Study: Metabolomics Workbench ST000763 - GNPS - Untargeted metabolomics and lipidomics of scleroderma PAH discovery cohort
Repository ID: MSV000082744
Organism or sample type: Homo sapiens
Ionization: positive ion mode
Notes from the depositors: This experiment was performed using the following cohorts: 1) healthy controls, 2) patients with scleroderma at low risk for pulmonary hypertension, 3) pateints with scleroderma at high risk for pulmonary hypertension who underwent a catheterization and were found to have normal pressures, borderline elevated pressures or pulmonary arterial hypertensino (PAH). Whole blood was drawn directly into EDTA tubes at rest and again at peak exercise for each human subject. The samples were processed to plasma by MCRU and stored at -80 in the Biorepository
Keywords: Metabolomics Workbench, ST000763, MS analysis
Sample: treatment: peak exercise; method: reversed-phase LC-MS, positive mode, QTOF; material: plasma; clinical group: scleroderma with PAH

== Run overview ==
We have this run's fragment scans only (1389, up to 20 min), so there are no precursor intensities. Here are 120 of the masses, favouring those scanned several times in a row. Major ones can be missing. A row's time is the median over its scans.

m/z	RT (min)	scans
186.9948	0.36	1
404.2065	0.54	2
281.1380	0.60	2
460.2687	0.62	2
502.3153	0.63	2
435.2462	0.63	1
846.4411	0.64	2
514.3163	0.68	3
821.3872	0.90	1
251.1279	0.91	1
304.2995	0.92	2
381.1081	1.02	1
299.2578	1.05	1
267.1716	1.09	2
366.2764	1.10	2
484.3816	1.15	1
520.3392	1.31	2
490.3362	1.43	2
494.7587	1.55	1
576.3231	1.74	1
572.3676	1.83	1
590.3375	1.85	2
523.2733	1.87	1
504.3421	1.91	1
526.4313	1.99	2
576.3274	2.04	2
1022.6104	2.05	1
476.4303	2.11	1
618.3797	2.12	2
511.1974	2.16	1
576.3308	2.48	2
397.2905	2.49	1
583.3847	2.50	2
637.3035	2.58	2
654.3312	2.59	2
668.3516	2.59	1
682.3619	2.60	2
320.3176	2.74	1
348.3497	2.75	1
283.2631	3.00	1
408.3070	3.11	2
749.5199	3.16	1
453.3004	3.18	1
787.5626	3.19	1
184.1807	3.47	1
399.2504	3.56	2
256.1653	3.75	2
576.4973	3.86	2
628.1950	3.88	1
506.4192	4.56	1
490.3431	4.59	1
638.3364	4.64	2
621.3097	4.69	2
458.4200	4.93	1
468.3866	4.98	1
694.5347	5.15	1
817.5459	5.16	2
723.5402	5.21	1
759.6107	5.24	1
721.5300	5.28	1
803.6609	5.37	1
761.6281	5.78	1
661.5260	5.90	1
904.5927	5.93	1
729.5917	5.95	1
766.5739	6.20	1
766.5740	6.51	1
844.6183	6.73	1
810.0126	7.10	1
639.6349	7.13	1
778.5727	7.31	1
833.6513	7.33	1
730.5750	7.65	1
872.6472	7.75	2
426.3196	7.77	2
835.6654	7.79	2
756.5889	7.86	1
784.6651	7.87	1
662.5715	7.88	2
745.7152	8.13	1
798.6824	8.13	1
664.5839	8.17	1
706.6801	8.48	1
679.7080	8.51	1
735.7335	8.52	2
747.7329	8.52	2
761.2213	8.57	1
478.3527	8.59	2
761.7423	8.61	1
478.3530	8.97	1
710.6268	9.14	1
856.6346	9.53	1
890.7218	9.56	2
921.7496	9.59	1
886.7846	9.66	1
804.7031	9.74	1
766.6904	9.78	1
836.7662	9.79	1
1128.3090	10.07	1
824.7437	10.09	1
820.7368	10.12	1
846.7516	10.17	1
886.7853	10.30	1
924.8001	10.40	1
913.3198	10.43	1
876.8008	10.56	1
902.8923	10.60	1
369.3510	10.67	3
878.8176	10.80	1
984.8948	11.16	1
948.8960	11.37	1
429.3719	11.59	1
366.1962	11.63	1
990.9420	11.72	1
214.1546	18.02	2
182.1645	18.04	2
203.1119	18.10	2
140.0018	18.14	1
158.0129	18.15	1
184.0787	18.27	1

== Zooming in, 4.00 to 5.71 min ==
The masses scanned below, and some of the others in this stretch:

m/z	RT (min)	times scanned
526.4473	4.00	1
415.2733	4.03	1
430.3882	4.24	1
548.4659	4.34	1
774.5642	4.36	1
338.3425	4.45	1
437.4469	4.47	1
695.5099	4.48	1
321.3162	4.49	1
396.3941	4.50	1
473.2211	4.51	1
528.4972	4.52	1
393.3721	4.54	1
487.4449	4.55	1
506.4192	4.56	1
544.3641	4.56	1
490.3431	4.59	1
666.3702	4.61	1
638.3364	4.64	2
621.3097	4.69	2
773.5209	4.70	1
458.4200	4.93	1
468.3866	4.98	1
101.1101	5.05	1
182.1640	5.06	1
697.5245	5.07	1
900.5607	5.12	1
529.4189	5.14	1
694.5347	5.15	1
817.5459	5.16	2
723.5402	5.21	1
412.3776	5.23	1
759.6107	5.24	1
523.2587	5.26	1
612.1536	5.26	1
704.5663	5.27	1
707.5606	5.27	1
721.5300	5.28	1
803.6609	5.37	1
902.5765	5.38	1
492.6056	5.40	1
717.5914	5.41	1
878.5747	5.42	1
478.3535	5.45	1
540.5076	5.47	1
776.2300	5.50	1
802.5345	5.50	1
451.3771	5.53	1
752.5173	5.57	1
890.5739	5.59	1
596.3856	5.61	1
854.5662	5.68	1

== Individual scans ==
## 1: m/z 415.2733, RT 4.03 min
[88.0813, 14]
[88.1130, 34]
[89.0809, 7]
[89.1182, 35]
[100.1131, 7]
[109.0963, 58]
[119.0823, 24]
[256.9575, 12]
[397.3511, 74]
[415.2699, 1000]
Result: Fragments with one fitting formula: 100.1131 C6H14N+, 88.1130 C5H14N+. No formula scored well. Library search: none.

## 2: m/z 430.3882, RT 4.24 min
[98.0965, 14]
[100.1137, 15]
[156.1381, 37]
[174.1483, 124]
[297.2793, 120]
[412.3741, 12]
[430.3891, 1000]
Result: C25H52NO4+; most likely C25H51NO4 as [M+H]+. No structure assigned. Class: Fatty Acyls.
Possible structures for C25H51NO4 [M+H]+ (probability): 17% CCCCCCCCCCCCCCCC(=O)OC(C)CN(CC(C)O)CC(C)O (in silico); 83% something else
Fragment ions: 98.0965: C6H12N+; 156.1381: C9H18NO+; 174.1483: C9H20NO2+; 297.2793: C19H37O2+; 430.3891: C25H52NO4+ precursor

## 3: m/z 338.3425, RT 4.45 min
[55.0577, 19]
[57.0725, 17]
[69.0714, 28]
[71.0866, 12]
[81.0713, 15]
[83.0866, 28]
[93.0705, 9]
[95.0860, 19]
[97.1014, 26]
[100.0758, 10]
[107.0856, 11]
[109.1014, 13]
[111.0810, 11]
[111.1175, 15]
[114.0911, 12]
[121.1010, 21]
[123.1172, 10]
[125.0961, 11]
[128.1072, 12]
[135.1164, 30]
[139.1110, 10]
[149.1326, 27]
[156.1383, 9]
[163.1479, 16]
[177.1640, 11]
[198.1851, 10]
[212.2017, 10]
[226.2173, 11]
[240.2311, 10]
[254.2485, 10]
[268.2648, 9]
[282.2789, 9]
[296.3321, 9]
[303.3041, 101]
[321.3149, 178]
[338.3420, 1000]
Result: Lipid FA 22:1 amide (C22H43NO, [M+H]+), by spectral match.
Fragment ions: 71.0866: C5H11+; 83.0866: C6H11+; 93.0705: C7H9+; 95.0860: C7H11+; 97.1014: C7H13+; 100.0758: C5H10NO+; 107.0856: C8H11+; 109.1014: C8H13+; 111.0810: C7H11O+; 111.1175: C8H15+; 114.0911: C6H12NO+; 121.1010: C9H13+; 123.1172: C9H15+; 125.0961: C8H13O+; 128.1072: C7H14NO+; 135.1164: C10H15+; 139.1110: C9H15O+; 149.1326: C11H17+; 156.1383: C9H18NO+; 163.1479: C12H19+; 177.1640: C13H21+; 198.1851: C12H24NO+; 212.2017: C13H26NO+; 226.2173: C14H28NO+; 240.2311: C15H30NO+ loss of C7H14; 254.2485: C16H32NO+ loss of C6H12; 303.3041: C22H39+ loss of H2O + NH3; 321.3149: C22H41O+ loss of NH3; 338.3420: C22H44NO+ precursor

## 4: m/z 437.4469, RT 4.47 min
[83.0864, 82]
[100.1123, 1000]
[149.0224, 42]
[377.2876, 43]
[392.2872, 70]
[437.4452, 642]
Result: C28H57N2O+; most likely C28H56N2O as [M+H]+. No structure assigned.
Fragment ions: 83.0864: C6H11+; 100.1123: C6H14N+; 437.4452: C28H57N2O+ precursor

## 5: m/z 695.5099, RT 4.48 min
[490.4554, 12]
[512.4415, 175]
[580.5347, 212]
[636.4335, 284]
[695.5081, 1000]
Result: Lipid SM 32:2;O2 (C37H73N2O6P, [M+Na]+); chains and positions are not fixed.
Fragment ions: 636.4335: C34H64NNaO6P+ loss of C3H9N; 695.5081: C37H73N2NaO6P+ precursor

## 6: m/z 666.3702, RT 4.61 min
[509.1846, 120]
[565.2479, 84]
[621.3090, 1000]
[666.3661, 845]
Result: Ion C37H45FN9O2+; neutral C37H44FN9O2, RDBE 20; structure open.
Fragment ions: 509.1846: C27H22FN8O2+; 565.2479: C31H30FN8O2+; 621.3090: C35H38FN8O2+ loss of C2H7N; 666.3661: C37H45FN9O2+ precursor

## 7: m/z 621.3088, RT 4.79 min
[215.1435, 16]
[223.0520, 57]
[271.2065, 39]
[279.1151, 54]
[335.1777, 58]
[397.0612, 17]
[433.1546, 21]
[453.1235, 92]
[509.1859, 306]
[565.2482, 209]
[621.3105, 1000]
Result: C33H51O7P2+; most likely C33H50O7P2 as [M+H]+. No structure assigned.
Fragment ions: 215.1435: C15H19O+; 223.0520: C11H12O3P+; 271.2065: C19H27O+; 279.1151: C15H20O3P+; 335.1777: C19H28O3P+; 397.0612: C17H19O7P2+; 433.1546: C19H31O7P2+; 453.1235: C21H27O7P2+; 509.1859: C25H35O7P2+; 565.2482: C29H43O7P2+ loss of C4H8; 621.3105: C33H51O7P2+ precursor

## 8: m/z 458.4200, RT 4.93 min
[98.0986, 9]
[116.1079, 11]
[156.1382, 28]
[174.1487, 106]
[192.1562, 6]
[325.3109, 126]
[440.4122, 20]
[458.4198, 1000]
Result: C27H56NO4+; most likely C27H55NO4 as [M+H]+. No structure assigned. Class: Fatty Acyls.
Possible structures for C27H55NO4 [M+H]+ (probability): 10% CCCCCCCCCCCCCCCCCC(=O)OC(C)CN(CC(C)O)CC(C)O (in silico); 90% something else
Fragment ions: 116.1079: C6H14NO+; 156.1382: C9H18NO+; 174.1487: C9H20NO2+; 325.3109: C21H41O2+; 440.4122: C27H54NO3+ loss of H2O; 458.4198: C27H56NO4+ precursor

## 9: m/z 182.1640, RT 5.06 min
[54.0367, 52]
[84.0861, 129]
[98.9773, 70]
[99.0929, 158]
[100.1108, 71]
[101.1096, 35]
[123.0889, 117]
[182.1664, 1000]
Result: Ion formula probably C10H20N3+. A better scan would help confirm this.

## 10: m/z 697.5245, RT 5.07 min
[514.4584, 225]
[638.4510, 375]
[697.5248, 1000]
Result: Lipid SM 32:1;O2 (C37H75N2O6P, [M+Na]+); chains and positions are not fixed.
Fragment ions: 514.4584: C32H61NNaO2+; 638.4510: C34H66NNaO6P+ loss of C3H9N; 697.5248: C37H75N2NaO6P+ precursor

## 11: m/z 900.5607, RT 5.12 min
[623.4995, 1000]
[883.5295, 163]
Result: C47H83NO13P+; most likely C47H79O13P as [M+NH4]+. No structure assigned. Class: Glycerophospholipids.
Fragment ions: 883.5295: C47H80O13P+ loss of NH3

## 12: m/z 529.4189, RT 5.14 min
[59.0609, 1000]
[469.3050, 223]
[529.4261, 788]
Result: Ion formula probably C29H57N2O6+. Another ion of the same compound would help confirm this.
Fragment ions: 59.0609: C2H7N2+; 529.4261: C29H57N2O6+ precursor

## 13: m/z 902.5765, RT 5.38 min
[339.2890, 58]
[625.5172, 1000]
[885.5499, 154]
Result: C47H85NO13P+; most likely C47H81O13P as [M+NH4]+. No structure assigned.
Fragment ions: 339.2890: C21H39O3+; 885.5499: C47H82O13P+ loss of NH3

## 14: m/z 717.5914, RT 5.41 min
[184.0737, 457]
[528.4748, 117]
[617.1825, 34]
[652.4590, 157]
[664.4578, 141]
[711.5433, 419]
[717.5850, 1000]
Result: Fragments are those of a sphingomyelin. Mass fits SM 35:1;O2, C40H81N2O6P, as [M+H]+.
Fragment ions: 184.0737: C5H15NO4P+; 717.5850: C40H82N2O6P+ precursor

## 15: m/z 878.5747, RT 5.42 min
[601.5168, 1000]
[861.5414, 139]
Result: Fragments are those of a phosphatidylinositol. Mass fits PI 36:3, C45H81O13P, as [M+NH4]+.
Fragment ions: 601.5168: C39H69O4+

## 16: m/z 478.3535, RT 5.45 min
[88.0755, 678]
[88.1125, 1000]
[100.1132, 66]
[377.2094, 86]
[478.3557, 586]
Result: Fragments with one fitting formula: 100.1132 C6H14N+, 88.1125 C5H14N+, 88.0755 C4H10NO+. Ranked ion formulas (unconfirmed): C28H48NO5+, score 0.38. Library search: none.

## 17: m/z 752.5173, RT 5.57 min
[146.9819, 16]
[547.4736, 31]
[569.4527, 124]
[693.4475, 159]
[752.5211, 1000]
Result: C40H76NNaO8P+; most likely C40H76NO8P as [M+Na]+. No structure assigned. Class: Glycerophospholipids.
Fragment ions: 146.9819: C2H5NaO4P+; 693.4475: C37H67NaO8P+ loss of C3H9N; 752.5211: C40H76NNaO8P+ precursor

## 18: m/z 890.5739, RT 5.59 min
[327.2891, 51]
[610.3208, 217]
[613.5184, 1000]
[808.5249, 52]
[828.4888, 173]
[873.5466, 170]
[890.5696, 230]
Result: [M+NH4]+ of PI 37:4, C46H81O13P (rule-based lipid annotation). Sum composition; the individual chains are not resolved.
Fragment ions: 327.2891: C20H39O3+; 613.5184: C40H69O4+; 873.5466: C46H82O13P+ loss of NH3; 890.5696: C46H85NO13P+ precursor

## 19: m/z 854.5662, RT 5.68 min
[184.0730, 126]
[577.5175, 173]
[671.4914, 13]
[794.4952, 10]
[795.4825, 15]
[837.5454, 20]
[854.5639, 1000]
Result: phosphatidylcholine; PC 42:10; C50H80NO8P; [M+H]+.
Fragment ions: 184.0730: C5H15NO4P+; 577.5175: C37H69O4+; 837.5454: C50H78O8P+ loss of NH3; 854.5639: C50H81NO8P+ precursor

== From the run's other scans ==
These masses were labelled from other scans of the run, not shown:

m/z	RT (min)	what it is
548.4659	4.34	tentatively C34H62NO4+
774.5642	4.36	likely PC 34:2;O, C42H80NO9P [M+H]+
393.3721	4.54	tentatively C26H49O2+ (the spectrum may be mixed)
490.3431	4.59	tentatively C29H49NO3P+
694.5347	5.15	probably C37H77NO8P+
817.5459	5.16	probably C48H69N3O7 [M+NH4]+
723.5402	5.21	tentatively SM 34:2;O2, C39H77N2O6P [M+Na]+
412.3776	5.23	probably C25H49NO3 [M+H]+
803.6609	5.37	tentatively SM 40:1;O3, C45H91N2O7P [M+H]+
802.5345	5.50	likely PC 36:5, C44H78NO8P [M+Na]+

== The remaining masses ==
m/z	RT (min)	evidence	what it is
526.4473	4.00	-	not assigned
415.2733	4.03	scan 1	not assigned
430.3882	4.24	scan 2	probably C25H51NO4 [M+H]+
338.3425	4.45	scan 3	putatively FA 22:1 amide, C22H43NO [M+H]+, usually a lab contaminant
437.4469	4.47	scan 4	probably C28H56N2O [M+H]+
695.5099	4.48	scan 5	SM 32:2;O2, C37H73N2O6P [M+Na]+
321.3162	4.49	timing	probably [M+H-NH3]+ of the molecule that gives 338.3425 (putatively FA 22:1 amide), usually a lab contaminant
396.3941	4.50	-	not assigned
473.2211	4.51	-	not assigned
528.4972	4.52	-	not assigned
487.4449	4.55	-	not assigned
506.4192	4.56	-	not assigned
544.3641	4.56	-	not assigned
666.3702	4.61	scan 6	C37H45FN9O2+
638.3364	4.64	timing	probably [M+NH4]+ of the molecule that gives 621.3097 (C33H50O7P2)
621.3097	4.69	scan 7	probably C33H50O7P2 [M+H]+
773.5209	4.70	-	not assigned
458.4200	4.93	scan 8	probably C27H55NO4 [M+H]+
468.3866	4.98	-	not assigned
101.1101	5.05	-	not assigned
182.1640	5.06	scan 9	tentatively C10H20N3+
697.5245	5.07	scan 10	SM 32:1;O2, C37H75N2O6P [M+Na]+
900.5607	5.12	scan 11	probably C47H79O13P [M+NH4]+
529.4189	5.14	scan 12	tentatively C29H57N2O6+
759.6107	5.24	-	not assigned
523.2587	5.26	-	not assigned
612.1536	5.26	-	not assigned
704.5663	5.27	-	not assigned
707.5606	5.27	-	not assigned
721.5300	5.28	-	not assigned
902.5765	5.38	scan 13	probably C47H81O13P [M+NH4]+
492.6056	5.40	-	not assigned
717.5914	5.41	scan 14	SM 35:1;O2, C40H81N2O6P [M+H]+
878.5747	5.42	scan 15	PI 36:3, C45H81O13P [M+NH4]+
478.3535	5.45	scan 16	not assigned
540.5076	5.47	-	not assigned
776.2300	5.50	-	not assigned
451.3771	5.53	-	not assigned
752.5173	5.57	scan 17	probably C40H76NO8P [M+Na]+
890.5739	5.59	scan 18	PI 37:4, C46H81O13P [M+NH4]+
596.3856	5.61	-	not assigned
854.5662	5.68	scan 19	PC 42:10, C50H80NO8P [M+H]+

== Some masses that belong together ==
- At 4.45 min, 2 masses probably come from one molecule, putatively FA 22:1 amide (C22H43NO), usually a lab contaminant: 338.3425 [M+H]+ and 321.3162 [M+H-NH3]+.
- At 4.69 min, 2 masses probably come from one molecule, C33H50O7P2: 621.3097 [M+H]+ and 638.3364 [M+NH4]+.